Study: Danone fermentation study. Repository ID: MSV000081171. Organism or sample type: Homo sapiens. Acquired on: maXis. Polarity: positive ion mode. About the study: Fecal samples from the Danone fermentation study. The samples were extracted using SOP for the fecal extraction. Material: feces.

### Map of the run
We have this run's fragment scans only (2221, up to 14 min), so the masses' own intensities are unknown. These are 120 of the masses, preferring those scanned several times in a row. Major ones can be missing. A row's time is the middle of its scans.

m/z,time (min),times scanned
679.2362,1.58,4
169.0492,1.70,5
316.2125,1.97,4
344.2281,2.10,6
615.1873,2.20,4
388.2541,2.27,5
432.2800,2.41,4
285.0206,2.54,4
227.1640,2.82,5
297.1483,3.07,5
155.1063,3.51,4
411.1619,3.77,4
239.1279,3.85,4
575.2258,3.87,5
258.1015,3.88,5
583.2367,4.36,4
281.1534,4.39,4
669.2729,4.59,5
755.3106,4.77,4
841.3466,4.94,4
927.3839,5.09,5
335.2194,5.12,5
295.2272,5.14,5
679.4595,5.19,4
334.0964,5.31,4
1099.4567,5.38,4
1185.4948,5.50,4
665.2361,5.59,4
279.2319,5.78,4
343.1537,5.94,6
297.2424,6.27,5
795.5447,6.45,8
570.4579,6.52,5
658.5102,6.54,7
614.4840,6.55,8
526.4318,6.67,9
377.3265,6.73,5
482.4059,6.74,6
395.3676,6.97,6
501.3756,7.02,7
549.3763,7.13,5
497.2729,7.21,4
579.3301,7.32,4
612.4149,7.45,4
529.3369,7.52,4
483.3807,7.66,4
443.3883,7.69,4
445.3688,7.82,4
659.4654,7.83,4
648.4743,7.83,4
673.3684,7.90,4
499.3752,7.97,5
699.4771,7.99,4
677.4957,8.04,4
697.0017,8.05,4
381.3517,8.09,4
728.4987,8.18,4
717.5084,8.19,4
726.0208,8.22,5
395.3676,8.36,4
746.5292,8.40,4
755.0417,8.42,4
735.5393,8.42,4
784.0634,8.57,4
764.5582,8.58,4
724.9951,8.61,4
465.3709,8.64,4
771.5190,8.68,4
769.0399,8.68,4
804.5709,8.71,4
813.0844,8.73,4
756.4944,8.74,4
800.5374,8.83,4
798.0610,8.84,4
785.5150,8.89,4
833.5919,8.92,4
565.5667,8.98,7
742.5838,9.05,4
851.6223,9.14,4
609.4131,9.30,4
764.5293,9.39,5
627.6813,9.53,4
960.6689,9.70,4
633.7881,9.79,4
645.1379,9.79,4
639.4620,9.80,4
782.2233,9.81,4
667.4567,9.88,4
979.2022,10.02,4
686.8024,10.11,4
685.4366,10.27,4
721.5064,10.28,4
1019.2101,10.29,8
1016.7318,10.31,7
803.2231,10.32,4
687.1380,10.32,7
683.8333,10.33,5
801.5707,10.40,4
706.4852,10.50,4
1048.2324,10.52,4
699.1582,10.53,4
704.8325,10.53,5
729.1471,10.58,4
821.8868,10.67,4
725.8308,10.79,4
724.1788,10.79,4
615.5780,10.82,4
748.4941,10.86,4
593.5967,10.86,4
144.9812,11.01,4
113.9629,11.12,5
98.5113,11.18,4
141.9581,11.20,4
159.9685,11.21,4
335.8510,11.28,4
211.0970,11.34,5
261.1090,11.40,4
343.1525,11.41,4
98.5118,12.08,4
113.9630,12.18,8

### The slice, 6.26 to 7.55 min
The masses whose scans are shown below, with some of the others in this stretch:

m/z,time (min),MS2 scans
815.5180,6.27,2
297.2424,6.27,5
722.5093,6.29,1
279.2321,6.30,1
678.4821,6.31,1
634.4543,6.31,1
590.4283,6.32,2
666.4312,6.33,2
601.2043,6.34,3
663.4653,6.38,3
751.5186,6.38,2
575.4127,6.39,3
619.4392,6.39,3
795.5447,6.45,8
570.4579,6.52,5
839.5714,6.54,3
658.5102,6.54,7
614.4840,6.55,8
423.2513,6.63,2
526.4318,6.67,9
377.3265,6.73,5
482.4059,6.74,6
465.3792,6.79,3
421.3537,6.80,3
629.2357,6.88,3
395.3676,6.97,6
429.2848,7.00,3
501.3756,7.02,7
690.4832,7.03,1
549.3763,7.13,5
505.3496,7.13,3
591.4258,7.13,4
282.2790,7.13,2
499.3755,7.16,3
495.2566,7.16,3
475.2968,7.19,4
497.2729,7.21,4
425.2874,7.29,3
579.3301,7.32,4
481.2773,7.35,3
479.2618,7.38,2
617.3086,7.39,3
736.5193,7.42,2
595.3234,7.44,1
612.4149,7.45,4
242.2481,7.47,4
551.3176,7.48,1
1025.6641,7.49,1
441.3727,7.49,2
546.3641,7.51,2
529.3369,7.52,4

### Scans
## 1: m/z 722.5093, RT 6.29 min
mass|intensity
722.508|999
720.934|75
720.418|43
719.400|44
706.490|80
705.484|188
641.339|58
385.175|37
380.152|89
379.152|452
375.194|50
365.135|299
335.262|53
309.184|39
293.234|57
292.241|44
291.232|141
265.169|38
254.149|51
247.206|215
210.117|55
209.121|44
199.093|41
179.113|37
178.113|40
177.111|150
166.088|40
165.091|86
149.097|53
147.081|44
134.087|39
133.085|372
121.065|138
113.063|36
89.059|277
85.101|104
Tentative composition C37H72NO12+. This scan alone may not settle the call.

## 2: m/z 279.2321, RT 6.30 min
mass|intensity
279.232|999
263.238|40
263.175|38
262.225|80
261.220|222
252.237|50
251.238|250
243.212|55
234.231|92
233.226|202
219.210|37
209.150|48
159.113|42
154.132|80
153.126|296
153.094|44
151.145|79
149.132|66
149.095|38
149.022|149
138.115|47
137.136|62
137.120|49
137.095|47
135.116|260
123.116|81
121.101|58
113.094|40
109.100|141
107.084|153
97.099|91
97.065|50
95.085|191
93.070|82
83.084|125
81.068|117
Composition C18H31O2+; not identified further. This scan alone may not settle the call.

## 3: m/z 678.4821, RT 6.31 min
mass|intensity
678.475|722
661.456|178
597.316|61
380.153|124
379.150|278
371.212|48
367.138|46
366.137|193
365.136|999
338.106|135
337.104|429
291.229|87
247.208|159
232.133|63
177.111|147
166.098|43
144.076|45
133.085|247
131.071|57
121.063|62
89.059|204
Precursor loses NH3 to 661.456. Fragments with one fitting formula: 131.071 C6H11O3+, 89.059 C4H9O2+. Possible markers: 89.059 (polyethylene glycol unit).

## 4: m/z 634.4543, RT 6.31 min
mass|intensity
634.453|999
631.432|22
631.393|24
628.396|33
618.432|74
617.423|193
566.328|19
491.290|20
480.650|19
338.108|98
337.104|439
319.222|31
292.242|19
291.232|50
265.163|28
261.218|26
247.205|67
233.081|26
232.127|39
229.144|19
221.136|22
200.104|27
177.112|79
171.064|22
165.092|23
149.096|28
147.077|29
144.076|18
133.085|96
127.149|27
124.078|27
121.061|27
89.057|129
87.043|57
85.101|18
Tentative composition C33H64NO10+. This scan alone may not settle the call.

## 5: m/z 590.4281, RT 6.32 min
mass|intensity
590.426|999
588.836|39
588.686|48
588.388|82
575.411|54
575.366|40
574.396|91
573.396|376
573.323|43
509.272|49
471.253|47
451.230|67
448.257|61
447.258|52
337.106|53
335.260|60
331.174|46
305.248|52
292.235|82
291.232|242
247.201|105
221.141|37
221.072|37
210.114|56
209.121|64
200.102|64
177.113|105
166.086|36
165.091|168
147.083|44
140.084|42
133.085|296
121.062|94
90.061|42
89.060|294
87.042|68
Tentative composition C31H60NO9+.
Annotated peaks: 165.091 C10H13O2+; 166.086 C9H12NO2+; 209.121 C15H15N+•; 291.232 C19H31O2+; 305.248 C20H33O2+; 331.174 C16H27O7+; 447.258 C22H39O9+; 573.396 C31H57O9+ loss of NH3; 574.396 C30H56NO9+ loss of CH4; 590.426 C31H60NO9+ precursor

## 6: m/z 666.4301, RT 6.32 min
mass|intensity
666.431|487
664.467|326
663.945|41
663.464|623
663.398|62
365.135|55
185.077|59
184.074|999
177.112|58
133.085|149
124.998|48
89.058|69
Tentative composition C33H65NO10P+. This scan alone may not settle the call.

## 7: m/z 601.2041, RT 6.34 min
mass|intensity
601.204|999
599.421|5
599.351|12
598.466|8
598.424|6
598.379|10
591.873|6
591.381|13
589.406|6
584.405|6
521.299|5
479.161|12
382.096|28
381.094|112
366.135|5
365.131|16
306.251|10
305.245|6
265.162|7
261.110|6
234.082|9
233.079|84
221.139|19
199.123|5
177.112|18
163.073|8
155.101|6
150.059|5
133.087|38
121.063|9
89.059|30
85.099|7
Tentative composition C32H34NaO10+. This scan alone may not settle the call.
Annotated peaks: 89.059 C4H9O2+; 121.063 C6H10NaO+; 133.087 C6H13O3+; 163.073 C8H12NaO2+; 177.112 C8H17O4+; 221.139 C10H21O5+; 233.079 C11H14NaO4+; 261.110 C13H18NaO4+; 365.131 C29H17+; 601.204 C32H34NaO10+ precursor

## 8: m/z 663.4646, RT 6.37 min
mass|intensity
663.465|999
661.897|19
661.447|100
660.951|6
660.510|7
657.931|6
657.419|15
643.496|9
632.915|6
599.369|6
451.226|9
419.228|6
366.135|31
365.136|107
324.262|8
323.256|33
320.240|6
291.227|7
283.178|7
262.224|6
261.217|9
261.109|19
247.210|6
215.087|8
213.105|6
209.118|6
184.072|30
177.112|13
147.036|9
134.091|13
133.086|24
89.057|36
Tentative composition C33H68NaO11+. Another ion of the same compound would help confirm this.

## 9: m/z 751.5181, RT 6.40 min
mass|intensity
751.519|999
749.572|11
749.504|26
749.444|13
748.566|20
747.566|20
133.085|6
Tentative composition C37H76NaO13+. Another ion of the same compound would help confirm this.

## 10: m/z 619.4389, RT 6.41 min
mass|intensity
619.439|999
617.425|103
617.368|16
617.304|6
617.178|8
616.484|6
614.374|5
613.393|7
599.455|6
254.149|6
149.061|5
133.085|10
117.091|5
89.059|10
Tentative composition C31H64NaO10+. Another ion of the same compound would help confirm this.

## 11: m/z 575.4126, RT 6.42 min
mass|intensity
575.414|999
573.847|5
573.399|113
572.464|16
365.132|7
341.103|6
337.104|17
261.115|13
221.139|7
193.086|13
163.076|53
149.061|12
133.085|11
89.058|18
Composition C29H60NaO9+; not identified further. Another ion of the same compound would help confirm this.

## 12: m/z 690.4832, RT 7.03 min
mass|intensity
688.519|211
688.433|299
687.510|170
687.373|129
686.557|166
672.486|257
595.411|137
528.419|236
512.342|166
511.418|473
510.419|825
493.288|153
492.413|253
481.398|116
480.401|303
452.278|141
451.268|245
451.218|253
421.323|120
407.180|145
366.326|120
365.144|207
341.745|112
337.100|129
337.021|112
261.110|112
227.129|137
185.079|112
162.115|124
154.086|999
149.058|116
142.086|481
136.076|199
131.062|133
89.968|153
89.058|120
Precursor loses C6H12O6 to 510.419. Fragments with one fitting formula: 136.076 C8H10NO+. Possible markers: 136.076 (tyrosine immonium).

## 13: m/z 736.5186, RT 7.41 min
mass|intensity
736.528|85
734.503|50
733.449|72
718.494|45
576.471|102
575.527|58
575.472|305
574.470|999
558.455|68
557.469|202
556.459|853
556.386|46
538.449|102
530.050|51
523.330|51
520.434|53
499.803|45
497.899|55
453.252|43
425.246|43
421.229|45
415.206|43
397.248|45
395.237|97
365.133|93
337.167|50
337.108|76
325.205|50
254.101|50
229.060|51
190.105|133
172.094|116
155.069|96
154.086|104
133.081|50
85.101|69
Tentative composition C36H75NNaO12+. Another ion of the same compound would help confirm this.

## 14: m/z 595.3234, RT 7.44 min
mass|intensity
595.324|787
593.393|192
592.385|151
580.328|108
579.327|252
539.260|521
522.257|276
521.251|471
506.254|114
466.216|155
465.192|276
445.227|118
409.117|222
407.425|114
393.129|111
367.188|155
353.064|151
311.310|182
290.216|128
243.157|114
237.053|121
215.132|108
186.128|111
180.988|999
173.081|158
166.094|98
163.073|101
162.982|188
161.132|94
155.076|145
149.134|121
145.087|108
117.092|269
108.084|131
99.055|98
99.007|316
Tentative composition C33H48NaO8+.

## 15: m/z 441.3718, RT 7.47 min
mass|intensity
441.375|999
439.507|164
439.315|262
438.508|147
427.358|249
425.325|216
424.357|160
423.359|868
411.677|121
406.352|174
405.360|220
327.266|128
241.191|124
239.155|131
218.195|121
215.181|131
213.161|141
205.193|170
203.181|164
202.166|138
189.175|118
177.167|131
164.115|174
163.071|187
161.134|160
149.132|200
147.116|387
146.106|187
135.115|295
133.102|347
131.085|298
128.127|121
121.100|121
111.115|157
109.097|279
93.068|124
Tentative composition C30H49O2+.

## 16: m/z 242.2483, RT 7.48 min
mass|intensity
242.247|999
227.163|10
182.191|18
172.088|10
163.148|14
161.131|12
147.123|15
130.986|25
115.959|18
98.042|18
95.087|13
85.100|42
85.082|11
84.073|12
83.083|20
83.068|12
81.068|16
Tentative composition C15H32NO+. This scan alone may not settle the call.

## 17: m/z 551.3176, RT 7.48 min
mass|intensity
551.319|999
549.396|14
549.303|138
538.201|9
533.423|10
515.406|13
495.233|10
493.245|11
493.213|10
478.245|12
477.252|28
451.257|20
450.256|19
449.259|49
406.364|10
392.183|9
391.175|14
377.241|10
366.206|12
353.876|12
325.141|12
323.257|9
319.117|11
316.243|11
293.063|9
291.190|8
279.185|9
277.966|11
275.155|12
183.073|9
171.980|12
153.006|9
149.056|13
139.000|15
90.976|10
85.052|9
Tentative composition C28H48NaO9+. Another ion of the same compound would help confirm this.

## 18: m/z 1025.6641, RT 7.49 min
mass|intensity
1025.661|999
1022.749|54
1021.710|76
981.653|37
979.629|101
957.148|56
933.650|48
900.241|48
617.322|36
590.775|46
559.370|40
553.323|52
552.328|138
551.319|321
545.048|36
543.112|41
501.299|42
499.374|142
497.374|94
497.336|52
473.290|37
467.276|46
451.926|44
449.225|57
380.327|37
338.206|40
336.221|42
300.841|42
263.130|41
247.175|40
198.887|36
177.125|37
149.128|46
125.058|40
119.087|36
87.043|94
Fragments with one fitting formula: 149.128 C6H17N2O2+.

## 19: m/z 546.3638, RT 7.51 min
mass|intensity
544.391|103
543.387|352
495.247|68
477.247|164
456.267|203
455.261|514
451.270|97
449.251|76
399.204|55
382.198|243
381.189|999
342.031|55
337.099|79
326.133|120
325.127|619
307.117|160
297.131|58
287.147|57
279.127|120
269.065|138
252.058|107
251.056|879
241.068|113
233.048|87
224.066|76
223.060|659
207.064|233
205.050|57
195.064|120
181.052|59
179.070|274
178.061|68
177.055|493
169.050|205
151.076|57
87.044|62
Tentative composition C28H52NO9+. Another ion of the same compound would help confirm this. Much of the strong signal is not assigned to this ion.

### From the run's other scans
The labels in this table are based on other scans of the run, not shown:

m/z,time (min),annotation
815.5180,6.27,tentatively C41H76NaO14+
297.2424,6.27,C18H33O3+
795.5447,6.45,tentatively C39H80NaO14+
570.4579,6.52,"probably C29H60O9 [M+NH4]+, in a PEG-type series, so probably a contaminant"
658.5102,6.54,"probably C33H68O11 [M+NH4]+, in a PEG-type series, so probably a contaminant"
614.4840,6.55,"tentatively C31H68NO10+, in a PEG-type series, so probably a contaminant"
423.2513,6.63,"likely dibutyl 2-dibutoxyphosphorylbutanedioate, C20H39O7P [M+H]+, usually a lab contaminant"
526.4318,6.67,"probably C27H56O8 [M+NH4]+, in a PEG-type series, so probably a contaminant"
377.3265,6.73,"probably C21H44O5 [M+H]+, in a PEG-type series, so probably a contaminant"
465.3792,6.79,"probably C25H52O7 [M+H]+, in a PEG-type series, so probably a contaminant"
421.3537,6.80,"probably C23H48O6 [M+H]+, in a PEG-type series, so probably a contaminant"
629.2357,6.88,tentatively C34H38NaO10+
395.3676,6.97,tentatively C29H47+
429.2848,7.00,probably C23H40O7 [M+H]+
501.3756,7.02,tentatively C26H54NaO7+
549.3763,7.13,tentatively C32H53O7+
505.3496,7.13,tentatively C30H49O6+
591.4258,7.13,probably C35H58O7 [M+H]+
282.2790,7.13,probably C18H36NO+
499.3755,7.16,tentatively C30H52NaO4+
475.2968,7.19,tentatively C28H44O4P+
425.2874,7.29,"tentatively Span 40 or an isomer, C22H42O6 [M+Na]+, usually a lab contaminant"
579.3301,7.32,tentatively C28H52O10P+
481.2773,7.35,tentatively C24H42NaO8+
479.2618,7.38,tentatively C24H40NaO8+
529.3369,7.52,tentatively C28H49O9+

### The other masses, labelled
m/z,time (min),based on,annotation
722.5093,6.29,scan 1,tentatively C37H72NO12+
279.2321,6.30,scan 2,probably C18H31O2+
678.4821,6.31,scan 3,unknown
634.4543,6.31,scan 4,tentatively C33H64NO10+
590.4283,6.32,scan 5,tentatively C31H60NO9+
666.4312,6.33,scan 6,tentatively C33H65NO10P+
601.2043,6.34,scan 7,tentatively C32H34NaO10+
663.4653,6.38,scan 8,tentatively C33H68NaO11+
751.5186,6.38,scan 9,tentatively C37H76NaO13+
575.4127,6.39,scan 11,probably C29H60NaO9+
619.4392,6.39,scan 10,tentatively C31H64NaO10+
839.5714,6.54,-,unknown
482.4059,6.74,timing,"probably [M+NH4]+ of the molecule that gives 465.3792 (C25H52O7), in a PEG-type series, so probably a contaminant"
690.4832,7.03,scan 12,unknown
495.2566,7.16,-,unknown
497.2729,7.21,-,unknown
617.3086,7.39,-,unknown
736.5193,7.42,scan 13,tentatively C36H75NNaO12+
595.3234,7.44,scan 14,tentatively C33H48NaO8+
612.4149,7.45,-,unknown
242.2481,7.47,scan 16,tentatively C15H32NO+
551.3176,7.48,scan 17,tentatively C28H48NaO9+
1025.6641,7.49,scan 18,unknown
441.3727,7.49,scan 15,tentatively C30H49O2+
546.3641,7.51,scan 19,tentatively C28H52NO9+ (the spectrum may be mixed)

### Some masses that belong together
- At 6.79 min, 2 masses probably come from one molecule, C25H52O7, in a PEG-type series, so probably a contaminant: 465.3792 [M+H]+ and 482.4059 [M+NH4]+.